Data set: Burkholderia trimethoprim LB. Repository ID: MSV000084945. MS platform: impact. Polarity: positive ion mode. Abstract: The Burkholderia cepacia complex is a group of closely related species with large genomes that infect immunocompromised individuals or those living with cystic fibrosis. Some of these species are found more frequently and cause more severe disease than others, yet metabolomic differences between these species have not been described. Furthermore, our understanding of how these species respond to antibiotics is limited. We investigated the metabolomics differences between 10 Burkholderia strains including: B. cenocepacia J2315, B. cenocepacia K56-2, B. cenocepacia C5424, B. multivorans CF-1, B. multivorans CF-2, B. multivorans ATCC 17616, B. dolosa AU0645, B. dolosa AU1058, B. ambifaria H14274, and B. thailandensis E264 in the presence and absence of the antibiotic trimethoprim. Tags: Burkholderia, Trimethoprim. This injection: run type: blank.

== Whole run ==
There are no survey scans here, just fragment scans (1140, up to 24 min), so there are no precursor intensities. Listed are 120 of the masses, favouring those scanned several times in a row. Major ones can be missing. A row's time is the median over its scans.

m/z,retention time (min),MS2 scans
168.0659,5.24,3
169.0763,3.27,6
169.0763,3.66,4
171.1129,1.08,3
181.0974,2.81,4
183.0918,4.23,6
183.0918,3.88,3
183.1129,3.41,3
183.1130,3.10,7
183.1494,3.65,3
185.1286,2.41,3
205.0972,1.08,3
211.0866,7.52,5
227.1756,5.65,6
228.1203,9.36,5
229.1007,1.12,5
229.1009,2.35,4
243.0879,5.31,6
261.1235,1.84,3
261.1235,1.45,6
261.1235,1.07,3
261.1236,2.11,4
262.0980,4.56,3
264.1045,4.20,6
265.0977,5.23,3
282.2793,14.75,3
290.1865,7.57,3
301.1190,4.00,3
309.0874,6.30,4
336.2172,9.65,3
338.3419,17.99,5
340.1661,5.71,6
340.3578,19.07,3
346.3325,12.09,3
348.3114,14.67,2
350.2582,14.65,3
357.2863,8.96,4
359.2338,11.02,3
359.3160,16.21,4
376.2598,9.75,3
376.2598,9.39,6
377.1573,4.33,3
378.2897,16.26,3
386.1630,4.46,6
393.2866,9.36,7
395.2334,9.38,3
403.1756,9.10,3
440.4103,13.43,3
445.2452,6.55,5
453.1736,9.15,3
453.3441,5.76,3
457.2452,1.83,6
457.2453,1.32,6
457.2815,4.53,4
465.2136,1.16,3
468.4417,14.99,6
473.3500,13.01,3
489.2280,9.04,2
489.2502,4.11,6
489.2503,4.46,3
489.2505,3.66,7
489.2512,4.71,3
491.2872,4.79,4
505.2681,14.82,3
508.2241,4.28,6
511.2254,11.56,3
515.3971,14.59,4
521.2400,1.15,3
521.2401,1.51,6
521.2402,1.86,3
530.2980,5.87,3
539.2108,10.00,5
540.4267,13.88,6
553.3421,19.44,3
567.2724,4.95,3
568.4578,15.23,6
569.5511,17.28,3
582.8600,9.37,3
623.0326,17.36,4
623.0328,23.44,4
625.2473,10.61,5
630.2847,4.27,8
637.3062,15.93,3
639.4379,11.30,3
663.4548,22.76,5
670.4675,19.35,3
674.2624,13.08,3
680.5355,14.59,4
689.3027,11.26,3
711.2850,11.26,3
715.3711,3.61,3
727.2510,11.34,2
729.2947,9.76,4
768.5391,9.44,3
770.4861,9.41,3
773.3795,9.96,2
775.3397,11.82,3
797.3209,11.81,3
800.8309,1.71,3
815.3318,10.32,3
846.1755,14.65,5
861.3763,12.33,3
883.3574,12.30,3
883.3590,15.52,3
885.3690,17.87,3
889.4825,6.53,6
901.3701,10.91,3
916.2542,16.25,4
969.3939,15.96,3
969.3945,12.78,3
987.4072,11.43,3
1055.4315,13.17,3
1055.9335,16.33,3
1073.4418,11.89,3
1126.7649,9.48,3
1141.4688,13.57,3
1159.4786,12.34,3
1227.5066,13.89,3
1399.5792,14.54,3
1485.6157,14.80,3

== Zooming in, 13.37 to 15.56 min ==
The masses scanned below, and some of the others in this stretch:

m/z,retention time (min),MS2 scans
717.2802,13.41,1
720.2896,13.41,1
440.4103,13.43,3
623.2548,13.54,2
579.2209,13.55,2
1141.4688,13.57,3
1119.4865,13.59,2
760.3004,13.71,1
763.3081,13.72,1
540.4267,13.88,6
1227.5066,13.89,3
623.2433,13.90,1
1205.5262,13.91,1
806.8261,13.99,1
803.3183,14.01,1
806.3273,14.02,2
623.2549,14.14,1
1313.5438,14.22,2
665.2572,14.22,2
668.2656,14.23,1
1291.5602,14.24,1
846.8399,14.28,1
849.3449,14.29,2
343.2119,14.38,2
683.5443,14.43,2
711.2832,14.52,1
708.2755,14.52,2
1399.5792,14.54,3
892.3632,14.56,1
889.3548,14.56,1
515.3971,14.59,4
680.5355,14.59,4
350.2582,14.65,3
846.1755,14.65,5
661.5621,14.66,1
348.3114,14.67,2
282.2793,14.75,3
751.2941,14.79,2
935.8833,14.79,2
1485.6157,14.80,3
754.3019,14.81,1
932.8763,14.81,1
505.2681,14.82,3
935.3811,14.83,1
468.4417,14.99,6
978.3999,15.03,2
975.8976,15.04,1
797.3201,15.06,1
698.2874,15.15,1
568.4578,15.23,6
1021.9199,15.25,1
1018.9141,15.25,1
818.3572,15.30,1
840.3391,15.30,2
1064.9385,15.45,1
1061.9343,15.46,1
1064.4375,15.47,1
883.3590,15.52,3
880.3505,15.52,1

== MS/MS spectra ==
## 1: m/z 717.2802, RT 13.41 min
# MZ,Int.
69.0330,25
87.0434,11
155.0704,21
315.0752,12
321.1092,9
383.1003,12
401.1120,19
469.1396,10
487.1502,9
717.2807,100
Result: Fragments with one fitting formula: 155.0704 C8H11O3+, 69.0330 C4H5O+. Formula: undetermined. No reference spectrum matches.

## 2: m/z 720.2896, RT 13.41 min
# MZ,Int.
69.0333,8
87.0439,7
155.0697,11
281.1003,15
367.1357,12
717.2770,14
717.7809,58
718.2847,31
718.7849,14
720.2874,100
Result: Fragments with one fitting formula: 155.0697 C8H11O3+, 87.0439 C4H7O2+, 69.0333 C4H5O+. Formula: undetermined. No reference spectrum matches.

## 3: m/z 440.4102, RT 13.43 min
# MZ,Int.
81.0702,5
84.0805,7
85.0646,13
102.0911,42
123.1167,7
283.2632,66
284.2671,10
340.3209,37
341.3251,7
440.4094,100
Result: C27H54NO3+; most likely C27H53NO3 as [M+H]+. No structure assigned.
Annotated peaks:
- 81.0702 C6H9+
- 84.0805 C5H10N+
- 85.0646 C5H9O+
- 102.0911 C5H12NO+
- 123.1167 C9H15+
- 283.2632 C18H35O2+
- 340.3209 C21H42NO2+
- 440.4094 precursor
Possible structures for C27H53NO3 [M+H]+ (probability):
- CCCCCCCCCCCCCCCC(=O)OCCN1C(C)(C)CC(O)CC1(C)C (in silico) (20%)
- none of these (80%)

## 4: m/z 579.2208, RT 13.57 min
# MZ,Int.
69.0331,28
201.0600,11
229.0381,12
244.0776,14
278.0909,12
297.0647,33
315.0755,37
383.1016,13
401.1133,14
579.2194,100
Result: Fragments with one fitting formula: 69.0331 C4H5O+. Formula: undetermined. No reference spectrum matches.

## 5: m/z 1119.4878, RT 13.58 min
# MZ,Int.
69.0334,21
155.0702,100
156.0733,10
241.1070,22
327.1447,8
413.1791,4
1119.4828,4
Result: Fragments with one fitting formula: 155.0702 C8H11O3+, 69.0334 C4H5O+. Formula: undetermined. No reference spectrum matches.

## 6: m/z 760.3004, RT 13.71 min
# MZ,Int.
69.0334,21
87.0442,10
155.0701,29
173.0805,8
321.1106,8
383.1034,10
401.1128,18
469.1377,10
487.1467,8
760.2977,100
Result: Fragments with one fitting formula: 155.0701 C8H11O3+, 87.0442 C4H7O2+, 69.0334 C4H5O+. Formula: undetermined. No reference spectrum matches.

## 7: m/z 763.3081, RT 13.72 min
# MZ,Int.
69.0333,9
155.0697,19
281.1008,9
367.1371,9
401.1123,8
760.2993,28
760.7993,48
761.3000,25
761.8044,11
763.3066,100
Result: Fragments with one fitting formula: 69.0333 C4H5O+. Formula: undetermined. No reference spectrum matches.

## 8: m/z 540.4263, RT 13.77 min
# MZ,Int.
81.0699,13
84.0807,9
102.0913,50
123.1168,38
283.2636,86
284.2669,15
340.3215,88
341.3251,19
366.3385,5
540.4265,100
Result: C31H58NO6+; most likely C31H57NO6 as [M+H]+. No structure assigned.
Annotated peaks:
- 81.0699 C6H9+
- 84.0807 C5H10N+
- 102.0913 C5H12NO+
- 123.1168 C9H15+
- 283.2636 C18H35O2+
- 340.3215 C21H42NO2+
- 540.4265 precursor
Possible structures for C31H57NO6 [M+H]+ (probability):
- CCCCCCCCCCCCCCCC(=O)OCCN1C(C)(C)CC(OC(=O)CCC(=O)O)CC1(C)C (in silico) (23%)
- none of these (77%)

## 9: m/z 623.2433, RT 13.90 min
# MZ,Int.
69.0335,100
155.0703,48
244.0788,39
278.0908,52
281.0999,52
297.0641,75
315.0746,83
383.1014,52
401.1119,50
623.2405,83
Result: Fragments with one fitting formula: 155.0703 C8H11O3+, 69.0335 C4H5O+. Formula: undetermined. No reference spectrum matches.

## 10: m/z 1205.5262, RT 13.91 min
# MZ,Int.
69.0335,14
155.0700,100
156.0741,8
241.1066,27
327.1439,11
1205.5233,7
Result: Fragments with one fitting formula: 155.0700 C8H11O3+, 69.0335 C4H5O+. Formula: undetermined. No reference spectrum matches.

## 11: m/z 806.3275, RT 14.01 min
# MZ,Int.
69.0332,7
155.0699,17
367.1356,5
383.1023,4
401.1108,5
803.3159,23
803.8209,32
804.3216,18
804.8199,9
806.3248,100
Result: Fragments with one fitting formula: 155.0699 C8H11O3+, 69.0332 C4H5O+. Formula: undetermined. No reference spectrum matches.

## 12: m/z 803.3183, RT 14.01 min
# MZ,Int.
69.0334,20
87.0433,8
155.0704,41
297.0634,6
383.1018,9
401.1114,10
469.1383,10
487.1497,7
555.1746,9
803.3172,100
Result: Fragments with one fitting formula: 155.0704 C8H11O3+, 69.0334 C4H5O+. Formula: undetermined. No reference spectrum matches.

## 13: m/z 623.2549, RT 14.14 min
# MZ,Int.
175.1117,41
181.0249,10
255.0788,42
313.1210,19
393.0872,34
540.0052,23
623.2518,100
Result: Formula only (level 4): C34H36F2N2O7, [M+H]+.
Annotated peaks:
- 175.1117 C12H15O+
- 255.0788 C8H13F2N2O5+
- 393.0872 C21H14FN2O5+
- 623.2518 precursor

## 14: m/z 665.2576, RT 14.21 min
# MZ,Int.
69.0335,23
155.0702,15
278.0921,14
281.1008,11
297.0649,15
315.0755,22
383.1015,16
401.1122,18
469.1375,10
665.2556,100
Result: Fragments with one fitting formula: 155.0702 C8H11O3+, 69.0335 C4H5O+. Formula: undetermined. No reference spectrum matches.

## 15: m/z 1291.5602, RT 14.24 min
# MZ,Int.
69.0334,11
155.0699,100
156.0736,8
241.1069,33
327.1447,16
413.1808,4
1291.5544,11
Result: Fragments with one fitting formula: 155.0699 C8H11O3+, 69.0334 C4H5O+. Formula: undetermined. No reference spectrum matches.

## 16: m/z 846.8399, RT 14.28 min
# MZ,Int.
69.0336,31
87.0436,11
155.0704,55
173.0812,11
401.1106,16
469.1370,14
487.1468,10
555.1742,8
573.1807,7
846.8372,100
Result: Fragments with one fitting formula: 155.0704 C8H11O3+, 87.0436 C4H7O2+, 69.0336 C4H5O+. Formula: undetermined. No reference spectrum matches.

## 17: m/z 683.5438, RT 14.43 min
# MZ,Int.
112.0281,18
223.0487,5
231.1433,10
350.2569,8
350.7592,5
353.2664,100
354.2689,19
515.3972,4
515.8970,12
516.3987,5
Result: Composition C38H76NaO8+; not identified further.
Annotated peaks:
- 353.2664 C19H38NaO4+

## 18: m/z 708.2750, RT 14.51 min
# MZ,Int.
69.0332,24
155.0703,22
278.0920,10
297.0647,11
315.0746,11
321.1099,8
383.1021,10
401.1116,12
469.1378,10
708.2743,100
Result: Fragments with one fitting formula: 155.0703 C8H11O3+, 69.0332 C4H5O+. Formula: undetermined. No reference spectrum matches.

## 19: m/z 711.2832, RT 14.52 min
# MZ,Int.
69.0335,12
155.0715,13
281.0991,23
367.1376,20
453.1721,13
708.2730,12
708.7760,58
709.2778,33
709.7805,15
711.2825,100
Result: Tentative composition C32H48NaO16+.

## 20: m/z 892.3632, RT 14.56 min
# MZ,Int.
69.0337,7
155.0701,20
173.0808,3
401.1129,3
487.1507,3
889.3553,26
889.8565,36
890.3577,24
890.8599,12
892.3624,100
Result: Fragments with one fitting formula: 173.0808 C8H13O4+, 155.0701 C8H11O3+, 69.0337 C4H5O+. Formula: undetermined. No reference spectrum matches.

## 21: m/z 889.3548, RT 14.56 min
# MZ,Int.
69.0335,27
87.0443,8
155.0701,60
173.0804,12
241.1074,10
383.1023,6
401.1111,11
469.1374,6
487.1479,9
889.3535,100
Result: Fragments with one fitting formula: 155.0701 C8H11O3+, 87.0443 C4H7O2+, 69.0335 C4H5O+. Formula: undetermined. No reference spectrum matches.

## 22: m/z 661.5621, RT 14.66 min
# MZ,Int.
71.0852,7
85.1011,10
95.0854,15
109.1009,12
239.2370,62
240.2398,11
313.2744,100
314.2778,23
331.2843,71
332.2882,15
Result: Composition C38H77O8+; not identified further.
Annotated peaks:
- 71.0852 C5H11+
- 85.1011 C6H13+
- 95.0854 C7H11+
- 109.1009 C8H13+
- 239.2370 C16H31O+
- 313.2744 C19H37O3+
- 331.2843 C19H39O4+

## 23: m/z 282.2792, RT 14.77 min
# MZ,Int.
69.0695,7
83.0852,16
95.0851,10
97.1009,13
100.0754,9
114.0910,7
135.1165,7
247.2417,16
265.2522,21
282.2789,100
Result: [M+H]+ of FA 18:1 amide, C18H35NO; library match, given at the level the spectrum supports.
Annotated peaks:
- 83.0852 C6H11+
- 95.0851 C7H11+
- 97.1009 C7H13+
- 100.0754 C5H10NO+
- 114.0910 C6H12NO+
- 135.1165 C10H15+
- 247.2417 C18H31+ (H2O + NH3 lost)
- 265.2522 C18H33O+ (NH3 lost)
- 282.2789 precursor

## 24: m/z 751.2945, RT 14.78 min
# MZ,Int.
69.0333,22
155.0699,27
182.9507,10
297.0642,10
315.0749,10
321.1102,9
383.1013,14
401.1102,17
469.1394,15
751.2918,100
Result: Fragments with one fitting formula: 155.0699 C8H11O3+, 69.0333 C4H5O+. Formula: undetermined. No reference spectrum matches.

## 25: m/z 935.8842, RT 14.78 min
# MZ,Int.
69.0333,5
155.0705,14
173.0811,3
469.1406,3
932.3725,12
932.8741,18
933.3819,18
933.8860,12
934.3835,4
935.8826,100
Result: Fragments with one fitting formula: 155.0705 C8H11O3+, 69.0333 C4H5O+. Formula: undetermined. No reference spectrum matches.

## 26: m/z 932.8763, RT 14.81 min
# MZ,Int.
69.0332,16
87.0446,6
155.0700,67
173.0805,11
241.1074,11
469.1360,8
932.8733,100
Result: Fragments with one fitting formula: 155.0700 C8H11O3+, 69.0332 C4H5O+. Formula: undetermined. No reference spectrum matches.

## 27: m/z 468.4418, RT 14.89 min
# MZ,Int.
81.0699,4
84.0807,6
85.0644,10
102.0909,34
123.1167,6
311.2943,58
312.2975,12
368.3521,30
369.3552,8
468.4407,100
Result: [M+H]+ of C29H57NO3; a weak lead is CCCCCCCCCCCCCCCCCC(=O)OCCN1C(C)(C)CC(O)CC1(C)C or something close to it.
Annotated peaks:
- 81.0699 C6H9+
- 84.0807 C5H10N+
- 85.0644 C5H9O+
- 102.0909 C5H12NO+
- 123.1167 C9H15+
- 311.2943 C20H39O2+
- 368.3521 C23H46NO2+
- 468.4407 precursor

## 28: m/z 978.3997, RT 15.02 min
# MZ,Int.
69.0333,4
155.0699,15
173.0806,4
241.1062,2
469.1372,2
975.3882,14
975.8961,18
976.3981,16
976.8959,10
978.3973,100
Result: Fragments with one fitting formula: 173.0806 C8H13O4+, 155.0699 C8H11O3+, 69.0333 C4H5O+. Formula: undetermined. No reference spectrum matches.

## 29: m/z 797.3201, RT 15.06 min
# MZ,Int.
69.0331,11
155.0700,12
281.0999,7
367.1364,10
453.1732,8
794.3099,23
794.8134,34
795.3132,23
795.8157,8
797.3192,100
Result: Fragments with one fitting formula: 155.0700 C8H11O3+, 69.0331 C4H5O+. Formula: undetermined. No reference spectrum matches.

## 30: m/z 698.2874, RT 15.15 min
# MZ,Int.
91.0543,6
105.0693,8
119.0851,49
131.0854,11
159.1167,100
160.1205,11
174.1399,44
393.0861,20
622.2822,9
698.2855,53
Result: Fragments with one fitting formula: 159.1167 C12H15+, 131.0854 C10H11+, 119.0851 C9H11+, 105.0693 C8H9+, 91.0543 C7H7+. Formula: undetermined. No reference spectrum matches.

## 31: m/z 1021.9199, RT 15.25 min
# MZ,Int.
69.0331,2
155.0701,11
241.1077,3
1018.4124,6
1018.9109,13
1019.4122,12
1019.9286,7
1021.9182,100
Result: Fragments with one fitting formula: 155.0701 C8H11O3+, 69.0331 C4H5O+. Formula: undetermined. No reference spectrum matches.

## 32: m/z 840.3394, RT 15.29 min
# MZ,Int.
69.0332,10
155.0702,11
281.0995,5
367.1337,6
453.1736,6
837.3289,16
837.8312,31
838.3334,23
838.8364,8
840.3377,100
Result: Fragments with one fitting formula: 155.0702 C8H11O3+, 69.0332 C4H5O+. Formula: undetermined. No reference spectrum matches.

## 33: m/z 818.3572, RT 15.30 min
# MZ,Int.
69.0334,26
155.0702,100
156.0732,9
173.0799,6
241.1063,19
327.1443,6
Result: Fragments with one fitting formula: 155.0702 C8H11O3+, 69.0334 C4H5O+. Formula: undetermined. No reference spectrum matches.

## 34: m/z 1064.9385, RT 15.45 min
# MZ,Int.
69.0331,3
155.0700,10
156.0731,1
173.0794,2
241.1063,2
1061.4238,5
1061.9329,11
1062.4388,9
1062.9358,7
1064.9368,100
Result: Fragments with one fitting formula: 155.0700 C8H11O3+, 69.0331 C4H5O+. Formula: undetermined. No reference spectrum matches.

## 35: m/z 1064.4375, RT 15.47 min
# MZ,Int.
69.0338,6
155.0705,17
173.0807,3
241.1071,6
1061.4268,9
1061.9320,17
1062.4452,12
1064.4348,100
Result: Fragments with one fitting formula: 173.0807 C8H13O4+, 155.0705 C8H11O3+, 69.0338 C4H5O+. Formula: undetermined. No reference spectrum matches.

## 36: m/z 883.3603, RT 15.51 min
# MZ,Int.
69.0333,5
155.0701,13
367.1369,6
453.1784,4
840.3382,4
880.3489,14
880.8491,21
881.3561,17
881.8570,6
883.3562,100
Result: Fragments with one fitting formula: 155.0701 C8H11O3+, 69.0333 C4H5O+. Formula: undetermined. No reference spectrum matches.

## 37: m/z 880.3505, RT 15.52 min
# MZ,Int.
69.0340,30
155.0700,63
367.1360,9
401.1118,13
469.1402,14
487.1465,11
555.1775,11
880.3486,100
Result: Fragments with one fitting formula: 155.0700 C8H11O3+, 69.0340 C4H5O+. Formula: undetermined. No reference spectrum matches.

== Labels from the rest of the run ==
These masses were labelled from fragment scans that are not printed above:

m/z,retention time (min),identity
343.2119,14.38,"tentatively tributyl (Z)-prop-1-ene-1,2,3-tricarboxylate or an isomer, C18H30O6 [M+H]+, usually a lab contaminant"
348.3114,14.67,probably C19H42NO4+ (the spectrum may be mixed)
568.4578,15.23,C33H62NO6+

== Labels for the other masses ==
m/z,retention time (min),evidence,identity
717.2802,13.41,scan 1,unlabelled
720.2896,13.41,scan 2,unlabelled
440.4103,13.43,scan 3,probably C27H53NO3 [M+H]+
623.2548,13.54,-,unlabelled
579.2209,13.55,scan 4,unlabelled
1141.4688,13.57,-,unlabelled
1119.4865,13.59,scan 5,unlabelled
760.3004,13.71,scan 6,unlabelled
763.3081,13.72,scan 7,unlabelled
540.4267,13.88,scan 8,probably C31H57NO6 [M+H]+
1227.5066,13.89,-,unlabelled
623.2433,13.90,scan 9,unlabelled
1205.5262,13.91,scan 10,unlabelled
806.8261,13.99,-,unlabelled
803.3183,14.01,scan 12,unlabelled
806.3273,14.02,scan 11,unlabelled
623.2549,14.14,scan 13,probably C34H36F2N2O7 [M+H]+
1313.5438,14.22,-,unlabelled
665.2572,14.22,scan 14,unlabelled
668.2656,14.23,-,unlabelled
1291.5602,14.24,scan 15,unlabelled
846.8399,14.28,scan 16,unlabelled
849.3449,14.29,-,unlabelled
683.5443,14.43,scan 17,C38H76NaO8+
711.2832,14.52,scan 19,tentatively C32H48NaO16+
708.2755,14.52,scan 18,unlabelled
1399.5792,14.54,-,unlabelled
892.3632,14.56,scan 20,unlabelled
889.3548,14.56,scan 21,unlabelled
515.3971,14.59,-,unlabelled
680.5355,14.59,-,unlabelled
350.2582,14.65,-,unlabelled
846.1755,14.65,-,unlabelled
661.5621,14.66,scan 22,C38H77O8+
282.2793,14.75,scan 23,"putatively FA 18:1 amide, C18H35NO [M+H]+, usually a lab contaminant"
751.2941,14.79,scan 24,unlabelled
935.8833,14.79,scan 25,unlabelled
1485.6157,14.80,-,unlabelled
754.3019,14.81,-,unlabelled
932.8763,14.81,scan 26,unlabelled
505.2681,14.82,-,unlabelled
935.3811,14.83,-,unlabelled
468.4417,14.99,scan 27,"tentatively CCCCCCCCCCCCCCCCCC(=O)OCCN1C(C)(C)CC(O)CC1(C)C or an isomer, C29H57NO3 [M+H]+, usually a lab contaminant"
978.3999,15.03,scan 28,unlabelled
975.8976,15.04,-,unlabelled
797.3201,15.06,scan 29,unlabelled
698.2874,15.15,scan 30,unlabelled
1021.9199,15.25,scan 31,unlabelled
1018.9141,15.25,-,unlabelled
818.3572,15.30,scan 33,unlabelled
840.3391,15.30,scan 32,unlabelled
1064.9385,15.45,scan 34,unlabelled
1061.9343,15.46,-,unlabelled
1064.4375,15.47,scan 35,unlabelled
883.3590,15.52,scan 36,unlabelled
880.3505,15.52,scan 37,unlabelled